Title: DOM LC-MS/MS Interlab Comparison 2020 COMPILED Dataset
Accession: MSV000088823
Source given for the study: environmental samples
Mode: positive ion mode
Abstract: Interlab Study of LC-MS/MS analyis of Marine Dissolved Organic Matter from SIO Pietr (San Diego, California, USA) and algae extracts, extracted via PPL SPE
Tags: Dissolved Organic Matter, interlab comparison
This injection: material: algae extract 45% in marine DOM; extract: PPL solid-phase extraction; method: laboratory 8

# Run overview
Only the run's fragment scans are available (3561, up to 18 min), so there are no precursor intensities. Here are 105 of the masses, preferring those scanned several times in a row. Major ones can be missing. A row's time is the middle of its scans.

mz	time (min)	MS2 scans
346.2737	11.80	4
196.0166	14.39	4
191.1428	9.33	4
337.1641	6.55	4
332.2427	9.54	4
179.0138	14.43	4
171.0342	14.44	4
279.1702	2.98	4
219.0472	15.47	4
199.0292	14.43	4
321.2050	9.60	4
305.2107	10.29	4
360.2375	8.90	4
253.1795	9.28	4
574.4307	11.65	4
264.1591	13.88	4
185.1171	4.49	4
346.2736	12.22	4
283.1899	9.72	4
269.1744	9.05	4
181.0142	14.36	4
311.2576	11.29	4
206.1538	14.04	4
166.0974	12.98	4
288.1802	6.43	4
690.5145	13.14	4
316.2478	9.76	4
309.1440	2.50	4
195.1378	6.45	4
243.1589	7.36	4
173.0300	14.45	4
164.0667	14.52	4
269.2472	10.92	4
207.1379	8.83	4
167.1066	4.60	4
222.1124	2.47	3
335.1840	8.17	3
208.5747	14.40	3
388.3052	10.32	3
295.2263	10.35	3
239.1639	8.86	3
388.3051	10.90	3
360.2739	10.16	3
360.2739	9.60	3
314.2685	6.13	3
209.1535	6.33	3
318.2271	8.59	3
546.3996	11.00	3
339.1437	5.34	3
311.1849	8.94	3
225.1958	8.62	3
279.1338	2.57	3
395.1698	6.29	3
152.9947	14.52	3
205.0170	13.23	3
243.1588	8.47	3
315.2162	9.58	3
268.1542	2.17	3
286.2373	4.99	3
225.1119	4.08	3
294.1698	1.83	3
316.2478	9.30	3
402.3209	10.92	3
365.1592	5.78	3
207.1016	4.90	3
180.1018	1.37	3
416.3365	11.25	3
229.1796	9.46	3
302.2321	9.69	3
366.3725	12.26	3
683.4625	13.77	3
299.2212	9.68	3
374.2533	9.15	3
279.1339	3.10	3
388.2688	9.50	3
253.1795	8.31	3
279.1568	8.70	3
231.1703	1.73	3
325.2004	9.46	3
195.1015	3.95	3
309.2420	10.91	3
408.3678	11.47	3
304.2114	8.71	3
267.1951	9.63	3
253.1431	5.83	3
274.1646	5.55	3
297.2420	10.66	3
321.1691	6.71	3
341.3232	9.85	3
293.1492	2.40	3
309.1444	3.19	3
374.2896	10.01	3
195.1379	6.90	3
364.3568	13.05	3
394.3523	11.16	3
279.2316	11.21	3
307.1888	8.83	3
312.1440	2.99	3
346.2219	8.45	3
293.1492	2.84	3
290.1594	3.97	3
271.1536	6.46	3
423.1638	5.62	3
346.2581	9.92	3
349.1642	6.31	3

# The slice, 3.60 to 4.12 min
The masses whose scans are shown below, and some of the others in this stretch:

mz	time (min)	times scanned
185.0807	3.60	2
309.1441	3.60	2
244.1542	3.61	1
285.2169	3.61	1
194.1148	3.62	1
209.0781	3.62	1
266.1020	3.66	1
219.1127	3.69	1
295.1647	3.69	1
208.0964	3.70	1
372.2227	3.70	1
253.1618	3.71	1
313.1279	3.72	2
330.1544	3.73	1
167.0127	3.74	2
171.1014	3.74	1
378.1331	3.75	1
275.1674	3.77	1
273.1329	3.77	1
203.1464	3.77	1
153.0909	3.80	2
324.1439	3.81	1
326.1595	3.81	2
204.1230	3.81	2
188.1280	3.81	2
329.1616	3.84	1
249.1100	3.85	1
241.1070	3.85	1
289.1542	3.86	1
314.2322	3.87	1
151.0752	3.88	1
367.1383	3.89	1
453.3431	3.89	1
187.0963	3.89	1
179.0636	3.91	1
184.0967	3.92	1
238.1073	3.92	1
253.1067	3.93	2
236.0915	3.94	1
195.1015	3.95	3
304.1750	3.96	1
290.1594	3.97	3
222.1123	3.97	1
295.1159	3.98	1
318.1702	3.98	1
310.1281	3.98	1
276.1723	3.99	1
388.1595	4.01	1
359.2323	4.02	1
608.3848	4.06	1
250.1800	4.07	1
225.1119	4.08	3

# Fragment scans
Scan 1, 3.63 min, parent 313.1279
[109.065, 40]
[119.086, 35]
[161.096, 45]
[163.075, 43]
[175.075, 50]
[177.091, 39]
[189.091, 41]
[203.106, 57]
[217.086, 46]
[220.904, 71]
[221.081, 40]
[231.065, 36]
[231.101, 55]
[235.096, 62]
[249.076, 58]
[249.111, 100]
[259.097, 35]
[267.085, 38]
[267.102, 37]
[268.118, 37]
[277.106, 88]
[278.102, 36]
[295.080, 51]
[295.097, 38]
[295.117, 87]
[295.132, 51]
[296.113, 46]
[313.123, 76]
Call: C15H21O7+; most likely C15H20O7 as [M+H]+. No structure assigned.
Peaks: 109.065: C7H9O+; 119.086: C9H11+; 161.096: C11H13O+; 163.075: C10H11O2+; 175.075: C11H11O2+; 177.091: C11H13O2+; 189.091: C12H13O2+; 203.106: C13H15O2+; 217.086: C13H13O3+; 221.081: C12H13O4+ loss of C3H8O3; 231.065: C13H11O4+; 231.101: C14H15O3+; 235.096: C13H15O4+ loss of C2H6O3; 249.076: C13H13O5+; 259.097: C15H15O4+ loss of 3 H2O; 295.117: C15H19O6+ loss of H2O

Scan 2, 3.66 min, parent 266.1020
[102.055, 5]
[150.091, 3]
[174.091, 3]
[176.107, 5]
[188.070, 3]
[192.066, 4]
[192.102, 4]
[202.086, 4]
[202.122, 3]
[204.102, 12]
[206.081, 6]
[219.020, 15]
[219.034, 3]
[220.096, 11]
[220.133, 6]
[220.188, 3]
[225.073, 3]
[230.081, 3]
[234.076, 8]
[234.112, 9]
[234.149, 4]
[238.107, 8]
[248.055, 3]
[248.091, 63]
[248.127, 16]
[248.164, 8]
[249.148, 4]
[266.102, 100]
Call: C13H16NO5+; most likely C13H15NO5 as [M+H]+. No structure assigned.
Peaks: 102.055: C4H8NO2+; 150.091: C9H12NO+; 174.091: C11H12NO+ loss of C2H4O4; 176.107: C11H14NO+ loss of C2H2O4; 188.070: C11H10NO2+ loss of C2H6O3; 192.066: C10H10NO3+ loss of C3H6O2; 192.102: C11H14NO2+ loss of C2H2O3; 202.086: C12H12NO2+ loss of CH2O2 + H2O; 204.102: C12H14NO2+ loss of CH2O3; 206.081: C11H12NO3+ loss of C2H4O2; 230.081: C13H12NO3+ loss of 2 H2O; 234.076: C12H12NO4+ loss of CH4O; 238.107: C12H16NO4+ loss of CO; 248.091: C13H14NO4+ loss of H2O; 266.102: precursor

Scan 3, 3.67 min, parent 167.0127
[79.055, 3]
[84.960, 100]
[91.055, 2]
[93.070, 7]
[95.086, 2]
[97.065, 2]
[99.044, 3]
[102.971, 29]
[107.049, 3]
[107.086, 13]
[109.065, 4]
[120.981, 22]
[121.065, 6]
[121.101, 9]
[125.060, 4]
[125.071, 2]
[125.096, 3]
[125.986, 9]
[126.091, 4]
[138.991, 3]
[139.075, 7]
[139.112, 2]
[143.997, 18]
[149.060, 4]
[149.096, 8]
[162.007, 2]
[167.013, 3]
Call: Likely inorganic or metal-containing ion.

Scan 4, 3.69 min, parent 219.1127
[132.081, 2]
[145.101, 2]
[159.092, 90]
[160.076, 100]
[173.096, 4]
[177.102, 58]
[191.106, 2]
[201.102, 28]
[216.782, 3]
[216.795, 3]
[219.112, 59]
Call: Level 3: related to the [M+H]+ ion of C5:0 Serotonin, CCCCC(=O)NCCc1c[nH]c2ccc(O)cc12, with -C3H6 (-42.0470 Da). 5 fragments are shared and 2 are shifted. Likely C12H14N2O2, observed as [M+H]+. Treat the relationship as a lead only.
Peaks: 132.081: C9H10N+ loss of C3H5NO2; 159.092: C10H11N2+ loss of C2H4O2; 160.076: C10H10NO+ loss of C2H5NO; 177.102: C10H13N2O+ loss of C2H2O; 201.102: C12H13N2O+ loss of H2O; 219.112: precursor

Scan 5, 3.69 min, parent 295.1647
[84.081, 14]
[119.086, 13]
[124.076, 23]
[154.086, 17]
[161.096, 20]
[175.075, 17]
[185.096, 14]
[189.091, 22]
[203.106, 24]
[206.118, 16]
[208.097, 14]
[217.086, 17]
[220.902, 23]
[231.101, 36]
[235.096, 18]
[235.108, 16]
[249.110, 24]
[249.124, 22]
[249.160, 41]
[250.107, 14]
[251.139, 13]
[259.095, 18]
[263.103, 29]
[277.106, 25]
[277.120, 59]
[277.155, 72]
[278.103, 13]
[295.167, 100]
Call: C15H23N2O4+; most likely C15H22N2O4 as [M+H]+. No structure assigned. Likely class: Carboxylic acids and derivatives. A better scan would help confirm this.
Peaks: 84.081: C5H10N+; 119.086: C9H11+; 124.076: C7H10NO+; 154.086: C8H12NO2+; 161.096: C11H13O+; 175.075: C11H11O2+; 185.096: C13H13O+; 189.091: C12H13O2+; 203.106: C13H15O2+ loss of C2H8N2O2; 206.118: C12H16NO2+ loss of C3H7NO2; 208.097: C11H14NO3+ loss of C4H9NO; 217.086: C13H13O3+; 231.101: C14H15O3+; 235.096: C13H15O4+ loss of C2H8N2; 235.108: C12H15N2O3+ loss of C3H8O; 249.124: C13H17N2O3+ loss of C2H6O; 249.160: C14H21N2O2+ loss of CH2O2; 250.107: C13H16NO4+ loss of C2H7N; 251.139: C13H19N2O3+ loss of C2H4O; 277.155: C15H21N2O3+ loss of H2O; 295.167: precursor

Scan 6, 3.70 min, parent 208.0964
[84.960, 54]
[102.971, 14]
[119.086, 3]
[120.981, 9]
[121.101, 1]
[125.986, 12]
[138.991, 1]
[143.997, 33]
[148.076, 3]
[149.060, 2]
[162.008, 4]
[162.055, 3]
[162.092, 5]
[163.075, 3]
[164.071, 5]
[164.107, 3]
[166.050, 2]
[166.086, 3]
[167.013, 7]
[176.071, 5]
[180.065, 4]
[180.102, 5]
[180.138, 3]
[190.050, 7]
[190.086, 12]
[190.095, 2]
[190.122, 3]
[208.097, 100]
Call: The ion is C11H14NO3+. This ion alone may not settle the call.

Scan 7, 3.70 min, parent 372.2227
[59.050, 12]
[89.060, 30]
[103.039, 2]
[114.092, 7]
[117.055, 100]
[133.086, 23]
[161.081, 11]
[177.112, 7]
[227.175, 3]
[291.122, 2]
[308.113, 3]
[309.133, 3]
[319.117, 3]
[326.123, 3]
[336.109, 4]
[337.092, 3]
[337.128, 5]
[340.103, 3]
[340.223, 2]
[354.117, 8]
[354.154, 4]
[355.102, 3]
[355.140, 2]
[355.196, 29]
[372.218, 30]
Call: Tentatively COC(=O)COCCOCCOCCOCCOCCOCCO or a related isomer (C15H30O9, [M+NH4]+).
Possible structures for C15H30O9 [M+NH4]+ (probability): COC(=O)COCCOCCOCCOCCOCCOCCO: 0.26; O=C(O)CCOCCOCCOCCOCCOCCOCCO: 0.07; something else: 0.67
Peaks: 59.050: C3H7O+; 89.060: C4H9O2+; 117.055: C5H9O3+; 133.086: C6H13O3+; 161.081: C7H13O4+; 177.112: C8H17O4+; 355.196: C15H31O9+ loss of NH3

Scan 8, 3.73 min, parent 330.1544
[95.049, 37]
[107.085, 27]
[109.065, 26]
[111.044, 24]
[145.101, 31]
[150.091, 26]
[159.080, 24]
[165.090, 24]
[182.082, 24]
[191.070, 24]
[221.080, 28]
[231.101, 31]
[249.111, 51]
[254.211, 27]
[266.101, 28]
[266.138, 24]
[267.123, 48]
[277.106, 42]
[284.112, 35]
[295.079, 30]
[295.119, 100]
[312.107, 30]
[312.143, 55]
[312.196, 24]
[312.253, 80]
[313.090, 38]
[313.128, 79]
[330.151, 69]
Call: Comes out with scan 1, and together they fit one molecule, C15H20O7, as [M+H]+ there and [M+NH4]+ here. That would make the ion C15H24NO7+.
Peaks: 95.049: C6H7O+; 107.085: C8H11+; 109.065: C7H9O+; 111.044: C6H7O2+; 145.101: C11H13+; 150.091: C9H12NO+; 159.080: C11H11O+; 165.090: C10H13O2+; 182.082: C9H12NO3+; 231.101: C14H15O3+; 266.138: C14H20NO4+ loss of CH2O2 + H2O; 267.123: C14H19O5+ loss of CH5NO2; 295.119: C15H19O6+ loss of H2O + NH3; 313.128: C15H21O7+ loss of NH3; 330.151: precursor

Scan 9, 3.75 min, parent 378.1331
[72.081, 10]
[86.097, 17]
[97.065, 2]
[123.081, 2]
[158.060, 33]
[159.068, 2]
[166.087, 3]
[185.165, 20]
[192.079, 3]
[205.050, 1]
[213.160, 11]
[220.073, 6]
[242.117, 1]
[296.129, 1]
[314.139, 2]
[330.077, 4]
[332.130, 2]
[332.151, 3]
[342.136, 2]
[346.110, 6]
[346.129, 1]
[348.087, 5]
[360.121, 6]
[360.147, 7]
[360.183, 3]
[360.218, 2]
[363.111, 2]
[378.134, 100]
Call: C22H20NO5+; most likely C22H19NO5 as [M+H]+. No structure assigned.

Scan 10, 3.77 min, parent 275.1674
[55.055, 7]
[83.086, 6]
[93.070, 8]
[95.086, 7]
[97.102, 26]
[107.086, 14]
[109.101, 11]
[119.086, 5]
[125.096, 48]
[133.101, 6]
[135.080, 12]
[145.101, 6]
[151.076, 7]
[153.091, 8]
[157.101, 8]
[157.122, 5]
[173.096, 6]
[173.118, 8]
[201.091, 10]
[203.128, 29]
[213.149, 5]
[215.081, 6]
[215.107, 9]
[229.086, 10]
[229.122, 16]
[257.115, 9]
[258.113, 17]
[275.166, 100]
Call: Fragments with one fitting formula: 173.118 C9H17O3+, 157.122 C9H17O2+, 125.096 C8H13O+, 109.101 C8H13+, 97.102 C7H13+, 95.086 C7H11+.

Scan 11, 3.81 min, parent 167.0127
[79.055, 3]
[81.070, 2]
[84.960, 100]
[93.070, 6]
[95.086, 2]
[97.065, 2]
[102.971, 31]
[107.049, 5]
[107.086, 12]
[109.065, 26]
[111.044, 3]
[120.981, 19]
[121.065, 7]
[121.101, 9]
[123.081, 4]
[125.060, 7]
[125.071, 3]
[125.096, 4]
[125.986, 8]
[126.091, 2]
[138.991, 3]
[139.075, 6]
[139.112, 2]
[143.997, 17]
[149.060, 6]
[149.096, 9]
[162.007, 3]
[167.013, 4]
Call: Likely calcium adduct ion: CaC5H7N2O2+.

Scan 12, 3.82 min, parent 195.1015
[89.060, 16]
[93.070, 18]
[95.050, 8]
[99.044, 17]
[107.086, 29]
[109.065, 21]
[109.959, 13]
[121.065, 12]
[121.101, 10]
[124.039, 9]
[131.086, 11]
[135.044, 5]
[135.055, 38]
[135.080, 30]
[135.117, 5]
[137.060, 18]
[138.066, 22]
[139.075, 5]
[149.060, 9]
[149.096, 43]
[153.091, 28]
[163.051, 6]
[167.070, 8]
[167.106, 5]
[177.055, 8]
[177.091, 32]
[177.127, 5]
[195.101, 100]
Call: C11H15O3+; most likely C11H14O3 as [M+H]+. No structure assigned.
Peaks: 93.070: C7H9+; 95.050: C6H7O+; 99.044: C5H7O2+ loss of C6H8O; 107.086: C8H11+ loss of C3H4O3; 109.065: C7H9O+ loss of C4H6O2; 121.065: C8H9O+ loss of C3H6O2; 121.101: C9H13+ loss of C2H2O3; 131.086: C10H11+ loss of CH2O2 + H2O; 135.044: C8H7O2+ loss of C3H8O; 135.080: C9H11O+ loss of C2H4O2; 137.060: C8H9O2+ loss of C3H6O; 139.075: C8H11O2+ loss of C3H4O; 149.060: C9H9O2+ loss of C2H6O; 149.096: C10H13O+ loss of CH2O2; 153.091: C9H13O2+ loss of C2H2O; 167.070: C9H11O3+ loss of C2H4; 167.106: C10H15O2+ loss of CO; 177.091: C11H13O2+ loss of H2O; 195.101: precursor

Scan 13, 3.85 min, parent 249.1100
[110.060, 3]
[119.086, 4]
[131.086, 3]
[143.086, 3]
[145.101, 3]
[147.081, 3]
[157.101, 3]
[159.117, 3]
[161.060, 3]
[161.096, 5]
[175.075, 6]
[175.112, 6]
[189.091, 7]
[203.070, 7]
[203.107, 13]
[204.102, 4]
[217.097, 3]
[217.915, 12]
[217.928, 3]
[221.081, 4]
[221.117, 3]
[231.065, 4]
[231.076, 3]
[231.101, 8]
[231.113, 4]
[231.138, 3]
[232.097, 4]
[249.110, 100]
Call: Fragments with one fitting formula: 119.086 C9H11+, 110.060 C6H8NO+.

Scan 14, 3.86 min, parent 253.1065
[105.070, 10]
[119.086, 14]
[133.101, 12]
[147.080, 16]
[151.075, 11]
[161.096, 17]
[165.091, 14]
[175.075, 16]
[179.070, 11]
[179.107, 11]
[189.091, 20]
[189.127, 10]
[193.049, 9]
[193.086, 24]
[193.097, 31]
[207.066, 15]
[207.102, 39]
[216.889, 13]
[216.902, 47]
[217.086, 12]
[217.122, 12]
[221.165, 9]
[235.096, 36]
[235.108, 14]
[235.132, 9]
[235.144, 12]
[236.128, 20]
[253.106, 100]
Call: Mass differences fit H2O to 235.096, CH2O2 to 207.102, C2H4O2 to 193.086, CH2O2 + H2O to 189.091. Fragments with one fitting formula: 161.096 C11H13O+, 147.080 C10H11O+, 133.101 C10H13+, 119.086 C9H11+, 105.070 C8H9+.

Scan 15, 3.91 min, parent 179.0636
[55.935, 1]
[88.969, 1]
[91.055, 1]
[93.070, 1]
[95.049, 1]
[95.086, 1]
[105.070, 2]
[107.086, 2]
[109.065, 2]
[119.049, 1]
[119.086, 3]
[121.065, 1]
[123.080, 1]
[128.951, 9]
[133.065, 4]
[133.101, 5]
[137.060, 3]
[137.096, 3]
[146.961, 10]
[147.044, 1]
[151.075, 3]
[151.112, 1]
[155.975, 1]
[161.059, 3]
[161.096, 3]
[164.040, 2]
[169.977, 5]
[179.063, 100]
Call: Fragments with one fitting formula: 119.086 C9H11+, 105.070 C8H9+, 93.070 C7H9+, 91.055 C7H7+.

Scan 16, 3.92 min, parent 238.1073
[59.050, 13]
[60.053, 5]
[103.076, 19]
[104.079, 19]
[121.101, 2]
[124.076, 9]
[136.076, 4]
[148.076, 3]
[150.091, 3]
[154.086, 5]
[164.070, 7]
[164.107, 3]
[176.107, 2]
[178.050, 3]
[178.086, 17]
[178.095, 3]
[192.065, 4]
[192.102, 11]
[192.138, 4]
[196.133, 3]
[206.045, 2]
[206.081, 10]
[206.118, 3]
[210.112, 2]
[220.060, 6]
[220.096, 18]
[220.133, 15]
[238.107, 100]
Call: C12H16NO4+; most likely C12H15NO4 as [M+H]+. No structure assigned.
Peaks: 59.050: C3H7O+; 103.076: C5H11O2+; 121.101: C9H13+; 124.076: C7H10NO+; 136.076: C8H10NO+; 148.076: C9H10NO+ loss of C3H6O3; 150.091: C9H12NO+ loss of C3H4O3; 154.086: C8H12NO2+ loss of C4H4O2; 164.070: C9H10NO2+ loss of C3H6O2; 164.107: C10H14NO+ loss of C2H2O3; 176.107: C11H14NO+ loss of CH2O3; 178.050: C9H8NO3+ loss of C3H8O; 178.086: C10H12NO2+ loss of C2H4O2; 192.065: C10H10NO3+ loss of C2H6O; 192.102: C11H14NO2+ loss of CH2O2; 206.081: C11H12NO3+ loss of CH4O; 210.112: C11H16NO3+ loss of CO; 220.096: C12H14NO3+ loss of H2O; 238.107: precursor

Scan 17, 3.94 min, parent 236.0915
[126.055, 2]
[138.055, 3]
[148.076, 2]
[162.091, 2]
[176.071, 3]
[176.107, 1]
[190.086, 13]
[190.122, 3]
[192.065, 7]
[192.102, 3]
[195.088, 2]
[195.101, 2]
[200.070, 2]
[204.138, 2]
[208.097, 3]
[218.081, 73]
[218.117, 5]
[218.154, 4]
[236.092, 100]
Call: The ion is C12H14NO4+.
Peaks: 190.086: C11H12NO2+ loss of CH2O2; 192.065: C10H10NO3+ loss of C2H4O; 208.097: C11H14NO3+ loss of CO; 218.081: C12H12NO3+ loss of H2O; 236.092: precursor

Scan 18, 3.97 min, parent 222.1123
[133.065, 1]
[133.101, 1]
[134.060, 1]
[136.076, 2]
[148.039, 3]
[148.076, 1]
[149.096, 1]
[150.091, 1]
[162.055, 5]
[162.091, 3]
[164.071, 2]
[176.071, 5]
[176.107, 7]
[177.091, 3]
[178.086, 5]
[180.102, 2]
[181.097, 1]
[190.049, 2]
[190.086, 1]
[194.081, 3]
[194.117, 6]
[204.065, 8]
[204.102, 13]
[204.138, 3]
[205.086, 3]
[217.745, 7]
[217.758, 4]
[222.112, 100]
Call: C12H16NO3+; most likely C12H15NO3 as [M+H]+. No structure assigned.
Peaks: 133.065: C9H9O+ loss of C3H7NO2; 133.101: C10H13+ loss of C2H3NO3; 134.060: C8H8NO+ loss of C4H8O2; 136.076: C8H10NO+ loss of C4H6O2; 148.039: C8H6NO2+ loss of C4H10O; 148.076: C9H10NO+ loss of C3H6O2; 149.096: C10H13O+ loss of C2H3NO2; 150.091: C9H12NO+ loss of C3H4O2; 162.055: C9H8NO2+ loss of C3H8O; 162.091: C10H12NO+ loss of C2H4O2; 164.071: C9H10NO2+ loss of C3H6O; 176.071: C10H10NO2+ loss of C2H6O; 176.107: C11H14NO+ loss of CH2O2; 177.091: C11H13O2+ loss of CH3NO; 178.086: C10H12NO2+ loss of C2H4O; 180.102: C10H14NO2+ loss of C2H2O; 190.086: C11H12NO2+ loss of CH4O; 194.081: C10H12NO3+ loss of C2H4; 194.117: C11H16NO2+ loss of CO; 204.102: C12H14NO2+ loss of H2O; 205.086: C12H13O3+ loss of NH3; 222.112: precursor

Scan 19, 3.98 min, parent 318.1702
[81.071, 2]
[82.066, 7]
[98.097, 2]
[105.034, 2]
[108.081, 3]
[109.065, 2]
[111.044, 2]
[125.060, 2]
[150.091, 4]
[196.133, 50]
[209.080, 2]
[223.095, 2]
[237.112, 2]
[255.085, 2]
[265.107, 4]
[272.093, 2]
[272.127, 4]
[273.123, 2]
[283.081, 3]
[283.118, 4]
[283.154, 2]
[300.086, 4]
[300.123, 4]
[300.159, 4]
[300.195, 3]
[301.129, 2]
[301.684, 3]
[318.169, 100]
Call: The ion is C18H24NO4+.
Peaks: 82.066: C5H8N+; 98.097: C6H12N+; 105.034: C7H5O+; 108.081: C7H10N+; 111.044: C6H7O2+; 150.091: C9H12NO+; 196.133: C11H18NO2+; 237.112: C13H17O4+ loss of C5H7N; 300.159: C18H22NO3+ loss of H2O; 318.169: precursor

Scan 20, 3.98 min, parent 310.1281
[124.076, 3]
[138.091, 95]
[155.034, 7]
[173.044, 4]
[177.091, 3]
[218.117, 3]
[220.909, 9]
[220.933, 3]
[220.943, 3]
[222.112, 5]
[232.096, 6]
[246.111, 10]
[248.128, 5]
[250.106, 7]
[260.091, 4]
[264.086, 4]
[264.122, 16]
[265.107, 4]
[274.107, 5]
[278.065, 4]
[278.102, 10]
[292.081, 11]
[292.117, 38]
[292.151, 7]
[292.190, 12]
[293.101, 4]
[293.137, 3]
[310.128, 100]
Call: The ion is C15H20NO6+.
Peaks: 138.091: C8H12NO+; 155.034: C7H7O4+; 222.112: C12H16NO3+ loss of C3H4O3; 232.096: C13H14NO3+ loss of C2H6O3; 248.128: C14H18NO3+ loss of CH2O3; 264.086: C13H14NO5+ loss of C2H6O; 274.107: C15H16NO4+ loss of 2 H2O; 278.102: C14H16NO5+ loss of CH4O; 310.128: precursor

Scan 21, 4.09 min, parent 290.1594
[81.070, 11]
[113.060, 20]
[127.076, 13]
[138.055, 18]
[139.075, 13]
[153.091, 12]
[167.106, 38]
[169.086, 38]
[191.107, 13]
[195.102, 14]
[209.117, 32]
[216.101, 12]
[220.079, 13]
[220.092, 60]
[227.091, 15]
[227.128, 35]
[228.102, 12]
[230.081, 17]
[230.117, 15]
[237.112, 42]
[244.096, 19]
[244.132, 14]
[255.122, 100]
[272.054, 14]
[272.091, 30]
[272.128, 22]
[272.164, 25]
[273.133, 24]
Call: Best ion formula, uncertain: C13H24NO6+.
Peaks: 81.070: C6H9+; 113.060: C6H9O2+; 127.076: C7H11O2+; 139.075: C8H11O2+; 153.091: C9H13O2+; 167.106: C10H15O2+; 169.086: C9H13O3+; 191.107: C12H15O2+; 195.102: C11H15O3+; 209.117: C12H17O3+; 227.091: C11H15O5+; 227.128: C12H19O4+ loss of CH5NO2; 237.112: C13H17O4+ loss of 2 H2O + NH3; 255.122: C13H19O5+ loss of H2O + NH3

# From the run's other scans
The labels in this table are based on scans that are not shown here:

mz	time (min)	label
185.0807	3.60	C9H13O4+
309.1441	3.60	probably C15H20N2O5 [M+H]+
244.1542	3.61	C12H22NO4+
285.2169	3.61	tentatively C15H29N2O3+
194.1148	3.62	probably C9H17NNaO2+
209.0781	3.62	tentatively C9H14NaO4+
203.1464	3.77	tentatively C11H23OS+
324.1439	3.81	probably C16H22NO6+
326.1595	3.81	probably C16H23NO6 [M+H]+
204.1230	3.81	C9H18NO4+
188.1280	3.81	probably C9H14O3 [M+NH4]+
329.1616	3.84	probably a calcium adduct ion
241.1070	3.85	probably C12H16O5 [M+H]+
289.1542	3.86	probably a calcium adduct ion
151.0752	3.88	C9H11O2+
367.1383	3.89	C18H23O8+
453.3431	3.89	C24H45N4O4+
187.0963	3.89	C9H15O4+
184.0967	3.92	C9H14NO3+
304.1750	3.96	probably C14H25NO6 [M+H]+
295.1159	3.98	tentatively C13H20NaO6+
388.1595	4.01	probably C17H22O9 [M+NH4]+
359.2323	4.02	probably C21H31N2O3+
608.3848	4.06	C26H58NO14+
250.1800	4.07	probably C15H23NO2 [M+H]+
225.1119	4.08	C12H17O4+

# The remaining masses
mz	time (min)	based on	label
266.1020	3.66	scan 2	probably C13H15NO5 [M+H]+
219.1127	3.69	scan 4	probably C12H14N2O2 [M+H]+
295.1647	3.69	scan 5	probably C15H22N2O4 [M+H]+
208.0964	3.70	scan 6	probably C11H14NO3+
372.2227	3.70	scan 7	tentatively COC(=O)COCCOCCOCCOCCOCCOCCO or an isomer, C15H30O9 [M+NH4]+, usually a lab contaminant
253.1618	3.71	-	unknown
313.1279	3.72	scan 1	probably C15H20O7 [M+H]+
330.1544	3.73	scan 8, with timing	probably [M+NH4]+ of the molecule that gives 313.1279 (C15H20O7)
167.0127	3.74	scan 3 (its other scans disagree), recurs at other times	probably an inorganic or metal-containing ion (perhaps background, or a peak's tail)
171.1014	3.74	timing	probably [M+H]+ of the molecule that gives 188.1280 (C9H14O3)
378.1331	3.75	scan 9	probably C22H19NO5 [M+H]+
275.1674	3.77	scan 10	unknown
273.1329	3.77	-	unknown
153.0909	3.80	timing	probably [M+H-H2O]+ of the molecule that gives 188.1280 (C9H14O3)
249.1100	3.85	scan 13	unknown
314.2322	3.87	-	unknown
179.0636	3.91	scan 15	unknown
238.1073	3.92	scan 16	probably C12H15NO4 [M+H]+
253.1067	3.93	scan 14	unknown
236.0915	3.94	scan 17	C12H14NO4+
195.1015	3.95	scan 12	probably C11H14O3 [M+H]+
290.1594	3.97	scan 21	tentatively C13H24NO6+
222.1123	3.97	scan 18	probably C12H15NO3 [M+H]+
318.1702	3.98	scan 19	C18H24NO4+
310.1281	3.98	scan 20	C15H20NO6+
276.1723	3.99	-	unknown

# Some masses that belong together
- At 3.72 min, 2 masses probably come from one molecule, C15H20O7: 313.1279 [M+H]+ and 330.1544 [M+NH4]+.
- At 3.81 min, 3 masses probably come from one molecule, C9H14O3: 188.1280 [M+NH4]+, 171.1014 [M+H]+ and 153.0909 [M+H-H2O]+.